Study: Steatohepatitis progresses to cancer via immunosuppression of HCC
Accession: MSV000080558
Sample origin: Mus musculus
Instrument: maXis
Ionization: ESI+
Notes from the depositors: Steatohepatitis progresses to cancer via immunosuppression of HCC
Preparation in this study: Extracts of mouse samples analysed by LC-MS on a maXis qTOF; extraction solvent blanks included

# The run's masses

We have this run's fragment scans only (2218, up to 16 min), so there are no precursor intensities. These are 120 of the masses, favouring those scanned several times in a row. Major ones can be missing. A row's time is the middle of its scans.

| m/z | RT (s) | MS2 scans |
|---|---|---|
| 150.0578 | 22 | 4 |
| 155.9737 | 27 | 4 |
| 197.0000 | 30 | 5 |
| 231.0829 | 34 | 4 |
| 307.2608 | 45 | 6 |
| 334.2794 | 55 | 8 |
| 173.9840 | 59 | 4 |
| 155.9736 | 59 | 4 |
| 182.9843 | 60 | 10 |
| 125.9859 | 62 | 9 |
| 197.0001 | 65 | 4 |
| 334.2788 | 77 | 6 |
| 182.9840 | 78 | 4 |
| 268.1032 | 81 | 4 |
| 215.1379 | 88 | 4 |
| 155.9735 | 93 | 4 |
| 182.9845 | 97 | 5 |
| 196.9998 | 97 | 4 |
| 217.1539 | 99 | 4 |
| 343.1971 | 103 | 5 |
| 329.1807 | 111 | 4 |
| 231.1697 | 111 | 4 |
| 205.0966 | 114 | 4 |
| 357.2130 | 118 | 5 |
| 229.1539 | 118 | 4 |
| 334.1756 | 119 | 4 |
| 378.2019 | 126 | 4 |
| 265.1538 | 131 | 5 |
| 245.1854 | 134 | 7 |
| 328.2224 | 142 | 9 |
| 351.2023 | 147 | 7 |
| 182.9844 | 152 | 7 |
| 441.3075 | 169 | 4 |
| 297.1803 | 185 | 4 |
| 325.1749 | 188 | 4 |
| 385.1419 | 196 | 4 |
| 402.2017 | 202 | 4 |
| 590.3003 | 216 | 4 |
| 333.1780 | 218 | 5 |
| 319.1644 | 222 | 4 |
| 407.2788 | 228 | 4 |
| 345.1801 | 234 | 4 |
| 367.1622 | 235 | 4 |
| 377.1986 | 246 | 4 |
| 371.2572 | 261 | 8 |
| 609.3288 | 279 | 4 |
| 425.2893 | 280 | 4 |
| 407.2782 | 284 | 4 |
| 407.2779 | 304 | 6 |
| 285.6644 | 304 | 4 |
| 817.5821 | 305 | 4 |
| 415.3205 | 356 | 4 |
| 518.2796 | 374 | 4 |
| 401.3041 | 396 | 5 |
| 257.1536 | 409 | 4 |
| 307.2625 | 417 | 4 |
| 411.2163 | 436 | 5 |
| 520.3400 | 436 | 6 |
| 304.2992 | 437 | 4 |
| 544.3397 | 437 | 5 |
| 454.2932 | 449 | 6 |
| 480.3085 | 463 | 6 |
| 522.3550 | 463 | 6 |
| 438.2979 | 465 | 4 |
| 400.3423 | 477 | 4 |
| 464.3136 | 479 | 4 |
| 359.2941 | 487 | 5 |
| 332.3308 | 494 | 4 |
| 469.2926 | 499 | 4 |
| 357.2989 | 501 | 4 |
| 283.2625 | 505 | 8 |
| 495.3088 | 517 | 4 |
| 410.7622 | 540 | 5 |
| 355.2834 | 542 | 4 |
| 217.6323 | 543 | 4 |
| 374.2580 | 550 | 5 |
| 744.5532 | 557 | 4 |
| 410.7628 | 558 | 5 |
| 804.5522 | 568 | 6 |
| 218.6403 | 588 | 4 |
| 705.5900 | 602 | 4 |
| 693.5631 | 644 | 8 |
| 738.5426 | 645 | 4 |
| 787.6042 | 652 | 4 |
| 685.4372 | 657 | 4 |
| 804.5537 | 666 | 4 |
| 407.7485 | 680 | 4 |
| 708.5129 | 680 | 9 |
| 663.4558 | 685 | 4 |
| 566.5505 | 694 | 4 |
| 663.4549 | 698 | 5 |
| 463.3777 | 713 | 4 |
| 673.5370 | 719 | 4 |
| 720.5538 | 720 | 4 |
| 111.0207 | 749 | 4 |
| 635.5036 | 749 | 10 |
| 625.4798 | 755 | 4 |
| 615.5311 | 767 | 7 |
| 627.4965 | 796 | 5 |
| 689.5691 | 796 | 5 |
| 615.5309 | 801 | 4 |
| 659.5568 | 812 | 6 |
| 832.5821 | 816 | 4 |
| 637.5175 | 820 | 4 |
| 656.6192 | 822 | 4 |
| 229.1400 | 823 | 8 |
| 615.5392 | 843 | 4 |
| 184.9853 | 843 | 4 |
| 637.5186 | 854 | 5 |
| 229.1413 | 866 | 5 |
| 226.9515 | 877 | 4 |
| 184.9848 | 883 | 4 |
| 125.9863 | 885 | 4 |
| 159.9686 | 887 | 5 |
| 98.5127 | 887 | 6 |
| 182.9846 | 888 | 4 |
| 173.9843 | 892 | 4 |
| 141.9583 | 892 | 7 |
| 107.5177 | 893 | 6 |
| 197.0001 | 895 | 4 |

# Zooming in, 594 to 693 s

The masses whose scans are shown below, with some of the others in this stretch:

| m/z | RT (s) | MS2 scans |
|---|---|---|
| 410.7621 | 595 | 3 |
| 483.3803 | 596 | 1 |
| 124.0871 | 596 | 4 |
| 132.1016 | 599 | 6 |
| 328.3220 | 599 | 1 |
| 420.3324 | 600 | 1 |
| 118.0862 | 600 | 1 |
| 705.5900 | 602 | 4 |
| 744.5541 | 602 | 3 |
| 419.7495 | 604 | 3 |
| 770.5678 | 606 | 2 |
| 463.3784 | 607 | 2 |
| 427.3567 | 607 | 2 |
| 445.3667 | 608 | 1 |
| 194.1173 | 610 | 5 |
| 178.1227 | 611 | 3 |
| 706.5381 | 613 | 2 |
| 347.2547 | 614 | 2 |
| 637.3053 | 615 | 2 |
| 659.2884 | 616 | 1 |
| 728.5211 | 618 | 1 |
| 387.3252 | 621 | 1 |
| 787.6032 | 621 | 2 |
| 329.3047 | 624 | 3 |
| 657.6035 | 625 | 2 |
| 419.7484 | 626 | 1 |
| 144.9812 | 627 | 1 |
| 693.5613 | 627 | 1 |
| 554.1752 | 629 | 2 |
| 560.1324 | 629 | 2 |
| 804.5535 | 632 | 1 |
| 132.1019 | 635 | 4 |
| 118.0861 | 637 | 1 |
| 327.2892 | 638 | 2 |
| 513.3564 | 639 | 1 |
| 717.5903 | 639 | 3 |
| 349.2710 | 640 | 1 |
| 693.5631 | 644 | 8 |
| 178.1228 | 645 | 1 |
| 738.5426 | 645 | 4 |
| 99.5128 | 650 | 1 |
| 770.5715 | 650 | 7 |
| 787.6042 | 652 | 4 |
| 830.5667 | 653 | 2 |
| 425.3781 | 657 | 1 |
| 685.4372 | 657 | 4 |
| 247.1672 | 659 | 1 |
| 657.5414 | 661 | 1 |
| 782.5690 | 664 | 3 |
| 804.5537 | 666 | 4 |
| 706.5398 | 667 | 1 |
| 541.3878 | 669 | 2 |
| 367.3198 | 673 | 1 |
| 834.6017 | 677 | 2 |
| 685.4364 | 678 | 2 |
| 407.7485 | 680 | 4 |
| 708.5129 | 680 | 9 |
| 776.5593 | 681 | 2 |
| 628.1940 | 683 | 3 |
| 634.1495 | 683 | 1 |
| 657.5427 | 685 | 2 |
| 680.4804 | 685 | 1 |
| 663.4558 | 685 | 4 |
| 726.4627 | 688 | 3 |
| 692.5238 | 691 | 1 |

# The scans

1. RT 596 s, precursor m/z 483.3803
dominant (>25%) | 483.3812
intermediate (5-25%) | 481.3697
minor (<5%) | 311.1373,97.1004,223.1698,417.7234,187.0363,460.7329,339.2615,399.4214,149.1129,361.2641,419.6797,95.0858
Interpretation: Best ion formula, uncertain: C30H52NaO3+. A better scan would help confirm this.

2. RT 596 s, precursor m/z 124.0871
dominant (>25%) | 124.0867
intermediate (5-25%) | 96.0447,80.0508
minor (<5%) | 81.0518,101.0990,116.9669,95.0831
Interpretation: Composition C6H10N3+; not identified further. A better scan would help confirm this.

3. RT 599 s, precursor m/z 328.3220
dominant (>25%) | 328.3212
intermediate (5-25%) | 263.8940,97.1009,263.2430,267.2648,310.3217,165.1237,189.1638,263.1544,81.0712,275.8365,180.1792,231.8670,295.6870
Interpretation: Best ion formula, uncertain: C20H42NO2+. A better scan would help confirm this.

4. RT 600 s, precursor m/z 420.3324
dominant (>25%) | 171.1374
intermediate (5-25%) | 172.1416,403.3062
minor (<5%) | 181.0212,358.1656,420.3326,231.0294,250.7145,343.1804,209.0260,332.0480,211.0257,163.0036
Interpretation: [M+NH4]+ of C22H42O6, probably Triethylene glycol bis(2-ethylhexanoate), CCCCC(CC)C(=O)OCCOCCOCCOC(=O)C(CC)CCCC. Confidence 0.73.
Possible structures for C22H42O6 [M+NH4]+ (probability): 0.73 Triethylene glycol bis(2-ethylhexanoate), CCCCC(CC)C(=O)OCCOCCOCCOC(=O)C(CC)CCCC; 0.27 none of these
Fragment ions: 171.1374 C10H19O2+ (*CCOC(=O)C(CC)CCCC); 403.3062 C22H43O6+ (NH3 lost); 420.3326 C22H46NO6+ precursor

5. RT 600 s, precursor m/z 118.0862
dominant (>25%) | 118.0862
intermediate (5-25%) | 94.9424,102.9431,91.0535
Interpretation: Composition C5H12NO2+; not identified further.

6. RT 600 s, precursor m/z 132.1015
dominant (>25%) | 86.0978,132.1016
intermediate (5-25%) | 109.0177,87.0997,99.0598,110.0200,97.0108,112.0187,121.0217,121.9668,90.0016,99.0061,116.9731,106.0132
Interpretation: Composition C6H14NO2+; not identified further. A better scan would help confirm this.

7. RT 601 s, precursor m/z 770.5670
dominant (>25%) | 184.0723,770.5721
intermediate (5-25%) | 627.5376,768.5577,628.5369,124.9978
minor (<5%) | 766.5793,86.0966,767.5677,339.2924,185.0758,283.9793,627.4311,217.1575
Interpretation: Best ion formula, uncertain: C43H81NO8P+. Confidence 0.72. Class: Glycerophospholipids. A better scan would help confirm this.
Fragment ions: 184.0723 C5H15NO4P+; 770.5721 C43H81NO8P+ precursor

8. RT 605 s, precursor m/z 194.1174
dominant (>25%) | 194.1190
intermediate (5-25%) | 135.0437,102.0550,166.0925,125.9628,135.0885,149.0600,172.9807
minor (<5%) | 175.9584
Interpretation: Losses from the precursor: C2H7N to 149.0600, C3H9N to 135.0437. By mass alone: 102.0550 C4H8NO2+. Candidate ion formulas, none certain: C11H16NO2+, score 0.39.

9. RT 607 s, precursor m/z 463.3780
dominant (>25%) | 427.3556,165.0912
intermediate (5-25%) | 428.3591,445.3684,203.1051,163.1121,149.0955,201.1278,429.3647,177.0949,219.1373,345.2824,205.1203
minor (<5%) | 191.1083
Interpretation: Tentatively Cc1c(C)c2c(c(C)c1O)CCC(C)(CCCC(C)CCCC(C)(O)CCCC(C)(C)O)O2 or a related isomer (C29H50O4, [M+H]+). Confidence 0.51. Class: Prenol lipids.
Possible structures for C29H50O4 [M+H]+ (probability): 0.37 Cc1c(C)c2c(c(C)c1O)CCC(C)(CCCC(C)CCCC(C)(O)CCCC(C)(C)O)O2; 0.10 CC1=C(C)C(=O)C(CCC(C)(O)CCCC(C)CCCC(C)CCCC(C)(C)O)=C(C)C1=O; 0.09 Cc1c(C)c2c(c(C)c1O)CCC(C)(CCCC(C)CC(O)CC(C)CCCC(C)(C)O)O2; 0.04 Cc1c(C)c2c(c(C)c1O)CC(O)C(C)(CCCC(C)CCCC(C)CCCC(C)CO)O2 (in silico); 0.40 none of these
Fragment ions: 149.0955 C10H13O+; 163.1121 C11H15O+; 165.0912 C10H13O2+; 201.1278 C14H17O+; 203.1051 C13H15O2+; 219.1373 C14H19O2+; 427.3556 C29H47O2+ (2 H2O lost); 445.3684 C29H49O3+ (H2O lost)

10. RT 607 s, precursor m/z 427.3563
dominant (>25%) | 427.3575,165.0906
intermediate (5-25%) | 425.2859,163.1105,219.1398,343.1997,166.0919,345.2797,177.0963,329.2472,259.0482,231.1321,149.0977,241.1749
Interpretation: Comes out with scan 9, and together they fit one molecule, C29H50O4, as [M+H]+ there and [M+H-2H2O]+ here. That would make the ion C29H47O2+.
Fragment ions: 163.1105 C11H15O+; 165.0906 C10H13O2+; 329.2472 C22H33O2+ (C7H14 lost); 345.2797 C23H37O2+ (C6H10 lost); 427.3575 C29H47O2+ precursor

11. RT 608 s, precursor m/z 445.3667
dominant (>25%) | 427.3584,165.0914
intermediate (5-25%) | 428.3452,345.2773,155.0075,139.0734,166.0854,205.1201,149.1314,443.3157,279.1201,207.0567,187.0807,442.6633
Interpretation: Appears at about the same time as scan 9, and the two masses fit one molecule, C29H50O4, as [M+H]+ there and [M+H-H2O]+ here. So this ion is probably C29H49O3+.
Fragment ions: 149.1314 C11H17+; 165.0914 C10H13O2+; 345.2773 C23H37O2+; 427.3584 C29H47O2+ (H2O lost)

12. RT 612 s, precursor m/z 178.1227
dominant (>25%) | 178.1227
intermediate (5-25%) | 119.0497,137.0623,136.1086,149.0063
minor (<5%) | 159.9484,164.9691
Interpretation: Best ion formula, uncertain: C11H16NO+.

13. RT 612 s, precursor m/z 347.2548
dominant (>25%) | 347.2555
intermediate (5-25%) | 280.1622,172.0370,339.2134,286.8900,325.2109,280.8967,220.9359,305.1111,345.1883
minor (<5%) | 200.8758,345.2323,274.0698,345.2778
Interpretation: Best ion formula, uncertain: C20H36NaO3+. A better scan would help confirm this.

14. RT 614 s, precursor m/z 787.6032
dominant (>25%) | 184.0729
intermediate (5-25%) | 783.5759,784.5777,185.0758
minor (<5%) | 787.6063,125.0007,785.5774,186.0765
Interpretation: Composition C44H85NO8P+; not identified further. Confidence 0.95. Class: Glycerophospholipids. The selected precursor is its M+1 isotope peak.

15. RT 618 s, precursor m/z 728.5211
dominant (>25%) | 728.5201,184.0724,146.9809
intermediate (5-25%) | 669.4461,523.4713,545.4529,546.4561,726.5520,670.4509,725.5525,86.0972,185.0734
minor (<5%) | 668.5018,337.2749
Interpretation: Best ion formula, uncertain: C38H76NNaO8P+. Confidence 0.75. Class: Glycerophospholipids.
Fragment ions: 86.0972 C5H12N+; 146.9809 C2H5NaO4P+; 669.4461 C35H67NaO8P+ (C3H9N lost); 728.5201 C38H76NNaO8P+ precursor

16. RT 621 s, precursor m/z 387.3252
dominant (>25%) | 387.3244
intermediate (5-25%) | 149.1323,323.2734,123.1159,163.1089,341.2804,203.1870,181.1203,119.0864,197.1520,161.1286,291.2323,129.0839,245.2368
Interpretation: Best ion formula, uncertain: C26H43O2+.

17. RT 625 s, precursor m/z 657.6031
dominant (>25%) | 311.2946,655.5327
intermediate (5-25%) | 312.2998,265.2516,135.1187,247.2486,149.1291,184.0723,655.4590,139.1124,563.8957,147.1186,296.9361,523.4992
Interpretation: Best ion formula, uncertain: C40H81O6+. This ion alone may not settle the call. Confidence 0.63.
Fragment ions: 139.1124 C9H15O+; 265.2516 C18H33O+; 311.2946 C20H39O2+

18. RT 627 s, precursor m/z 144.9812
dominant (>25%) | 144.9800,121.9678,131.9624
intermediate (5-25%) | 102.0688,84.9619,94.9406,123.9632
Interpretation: Reads as inorganic or metal-containing ion. Confidence 0.80.

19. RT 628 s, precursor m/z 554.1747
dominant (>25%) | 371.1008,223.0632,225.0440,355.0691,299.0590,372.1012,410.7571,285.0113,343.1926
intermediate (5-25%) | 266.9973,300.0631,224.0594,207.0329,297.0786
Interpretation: Reads as siloxane background ion. Confidence 0.95.

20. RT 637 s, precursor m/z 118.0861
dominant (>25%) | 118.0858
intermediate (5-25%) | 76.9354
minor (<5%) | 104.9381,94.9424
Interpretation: Best ion formula, uncertain: C5H12NO2+. A better scan would help confirm this.

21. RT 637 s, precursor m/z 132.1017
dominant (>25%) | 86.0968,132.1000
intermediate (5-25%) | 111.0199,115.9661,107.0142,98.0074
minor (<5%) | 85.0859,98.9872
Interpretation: Losses from the precursor: CH2O2 to 86.0968. By mass alone: 86.0968 C5H12N+. Commonly read as 86.0968 (leucine or isoleucine immonium), though other structures fit. Candidate ion formulas, none certain: C6H14NO2+, score 0.49.

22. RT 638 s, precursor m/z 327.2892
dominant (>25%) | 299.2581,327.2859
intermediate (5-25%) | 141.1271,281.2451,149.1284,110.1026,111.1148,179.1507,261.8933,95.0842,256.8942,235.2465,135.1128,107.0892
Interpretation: Best ion formula, uncertain: C20H39O3+.

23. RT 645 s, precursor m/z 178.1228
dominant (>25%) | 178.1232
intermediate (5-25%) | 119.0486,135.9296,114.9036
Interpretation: Best ion formula, uncertain: C11H16NO+. Confidence 0.84.
Fragment ions: 119.0486 C8H7O+ (C3H9N lost); 178.1232 C11H16NO+ precursor

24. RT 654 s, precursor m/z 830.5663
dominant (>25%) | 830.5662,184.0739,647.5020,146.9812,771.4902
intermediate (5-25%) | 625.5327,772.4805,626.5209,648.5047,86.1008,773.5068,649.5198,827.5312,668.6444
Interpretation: Likely the lipid PC 40:8 (C48H80NO8P, [M+H]+). Confidence 0.75.
Fragment ions: 184.0739 C5H15NO4P+; 771.4902 C45H72O8P+ (C3H9N lost); 773.5068 C45H74O8P+ (C3H7N lost); 830.5662 C48H81NO8P+ precursor

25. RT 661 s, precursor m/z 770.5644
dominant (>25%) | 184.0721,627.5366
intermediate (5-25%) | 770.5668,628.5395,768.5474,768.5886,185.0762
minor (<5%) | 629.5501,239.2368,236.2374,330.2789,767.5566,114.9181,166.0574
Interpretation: Best ion formula, uncertain: C43H81NO8P+. Confidence 0.88.
Fragment ions: 184.0721 C5H15NO4P+; 627.5366 C41H71O4+; 628.5395 C37H75NO4P+; 770.5668 C43H81NO8P+ precursor

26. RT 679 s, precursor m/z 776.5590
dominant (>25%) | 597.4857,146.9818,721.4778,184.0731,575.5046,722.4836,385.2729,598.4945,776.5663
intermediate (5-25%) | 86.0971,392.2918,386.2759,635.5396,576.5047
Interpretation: Best ion formula, uncertain: C45H79NO7P+. Confidence 0.53.
Fragment ions: 86.0971 C5H12N+; 184.0731 C5H15NO4P+; 385.2729 C25H37O3+; 635.5396 C43H71O3+

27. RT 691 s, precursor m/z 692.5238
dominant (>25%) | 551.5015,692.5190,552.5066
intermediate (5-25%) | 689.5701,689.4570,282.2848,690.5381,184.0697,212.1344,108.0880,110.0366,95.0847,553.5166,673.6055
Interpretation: Composition C37H75NO8P+; not identified further.

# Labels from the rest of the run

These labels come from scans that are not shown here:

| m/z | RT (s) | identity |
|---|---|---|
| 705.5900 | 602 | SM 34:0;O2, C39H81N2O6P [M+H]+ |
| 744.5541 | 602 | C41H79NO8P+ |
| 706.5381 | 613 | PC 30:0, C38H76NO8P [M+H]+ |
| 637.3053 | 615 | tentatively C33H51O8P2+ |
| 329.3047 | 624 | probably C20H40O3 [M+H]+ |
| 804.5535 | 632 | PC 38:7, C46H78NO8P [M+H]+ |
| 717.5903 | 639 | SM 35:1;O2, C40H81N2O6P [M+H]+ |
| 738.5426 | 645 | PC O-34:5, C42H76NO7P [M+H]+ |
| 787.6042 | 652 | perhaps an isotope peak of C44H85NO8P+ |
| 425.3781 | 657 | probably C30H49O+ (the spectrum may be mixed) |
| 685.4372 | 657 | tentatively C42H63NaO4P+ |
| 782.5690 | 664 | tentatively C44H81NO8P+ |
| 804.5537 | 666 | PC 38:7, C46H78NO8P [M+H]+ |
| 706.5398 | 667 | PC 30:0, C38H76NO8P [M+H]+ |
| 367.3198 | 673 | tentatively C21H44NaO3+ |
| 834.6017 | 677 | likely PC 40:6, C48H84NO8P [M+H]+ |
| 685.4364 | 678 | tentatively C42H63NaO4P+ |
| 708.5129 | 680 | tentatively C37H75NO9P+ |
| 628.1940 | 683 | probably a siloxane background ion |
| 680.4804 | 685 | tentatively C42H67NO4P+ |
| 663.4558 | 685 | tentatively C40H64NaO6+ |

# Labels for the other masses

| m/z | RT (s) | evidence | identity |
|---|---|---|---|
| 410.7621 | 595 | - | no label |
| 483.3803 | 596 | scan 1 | tentatively C30H52NaO3+ |
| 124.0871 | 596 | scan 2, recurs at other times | probably C6H10N3+ (perhaps background, or a peak's tail) |
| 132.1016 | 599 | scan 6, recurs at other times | probably C6H14NO2+ (perhaps background, or a peak's tail) |
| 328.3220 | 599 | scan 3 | tentatively C20H42NO2+ |
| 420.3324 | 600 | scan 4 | likely Triethylene glycol bis(2-ethylhexanoate), C22H42O6 [M+NH4]+, usually a lab contaminant |
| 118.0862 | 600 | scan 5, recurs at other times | probably C5H12NO2+ (perhaps background, or a peak's tail) |
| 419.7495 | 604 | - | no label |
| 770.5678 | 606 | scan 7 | tentatively C43H81NO8P+ |
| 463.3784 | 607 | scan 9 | tentatively Cc1c(C)c2c(c(C)c1O)CCC(C)(CCCC(C)CCCC(C)(O)CCCC(C)(C)O)O2 or an isomer, C29H50O4 [M+H]+ |
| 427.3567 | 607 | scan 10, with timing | probably [M+H-2H2O]+ of the molecule that gives 463.3784 (C29H50O4) |
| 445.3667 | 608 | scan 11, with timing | probably [M+H-H2O]+ of the molecule that gives 463.3784 (C29H50O4) |
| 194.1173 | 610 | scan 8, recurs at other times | no label (perhaps background, or a peak's tail) |
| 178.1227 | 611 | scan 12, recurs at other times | tentatively C11H16NO+ (perhaps background, or a peak's tail) |
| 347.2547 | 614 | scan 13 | tentatively C20H36NaO3+ |
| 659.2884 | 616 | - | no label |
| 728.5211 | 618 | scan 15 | tentatively C38H76NNaO8P+ |
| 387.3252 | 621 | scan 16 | tentatively C26H43O2+ |
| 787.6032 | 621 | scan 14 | perhaps an isotope peak of C44H85NO8P+ |
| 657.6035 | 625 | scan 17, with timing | probably [2M+H]+ of the molecule that gives 329.3047 (C20H40O3) |
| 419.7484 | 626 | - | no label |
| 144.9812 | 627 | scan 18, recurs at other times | probably an inorganic or metal-containing ion (perhaps background, or a peak's tail) |
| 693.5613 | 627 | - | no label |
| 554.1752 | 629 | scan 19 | probably a siloxane background ion |
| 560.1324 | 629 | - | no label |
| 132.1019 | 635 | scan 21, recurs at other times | no label (perhaps background, or a peak's tail) |
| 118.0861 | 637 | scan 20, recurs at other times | tentatively C5H12NO2+ (perhaps background, or a peak's tail) |
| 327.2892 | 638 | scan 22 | tentatively C20H39O3+ |
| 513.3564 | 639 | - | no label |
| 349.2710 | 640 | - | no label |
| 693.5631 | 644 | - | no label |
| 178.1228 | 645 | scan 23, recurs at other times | tentatively C11H16NO+ (perhaps background, or a peak's tail) |
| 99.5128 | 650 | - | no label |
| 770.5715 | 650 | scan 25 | tentatively C43H81NO8P+ |
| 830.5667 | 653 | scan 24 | likely PC 40:8, C48H80NO8P [M+H]+ |
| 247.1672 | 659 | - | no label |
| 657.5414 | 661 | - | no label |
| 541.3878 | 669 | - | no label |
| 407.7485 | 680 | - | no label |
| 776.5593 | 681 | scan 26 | tentatively C45H79NO7P+ |
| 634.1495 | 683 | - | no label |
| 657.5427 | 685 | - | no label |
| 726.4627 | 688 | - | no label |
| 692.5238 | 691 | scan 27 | probably C37H75NO8P+ |

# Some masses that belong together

- At 607 s, 3 masses probably come from one molecule, tentatively Cc1c(C)c2c(c(C)c1O)CCC(C)(CCCC(C)CCCC(C)(O)CCCC(C)(C)O)O2 or an isomer (C29H50O4): 463.3784 [M+H]+, 445.3667 [M+H-H2O]+ and 427.3567 [M+H-2H2O]+.
- At 624 s, 2 masses probably come from one molecule, C20H40O3: 329.3047 [M+H]+ and 657.6035 [2M+H]+.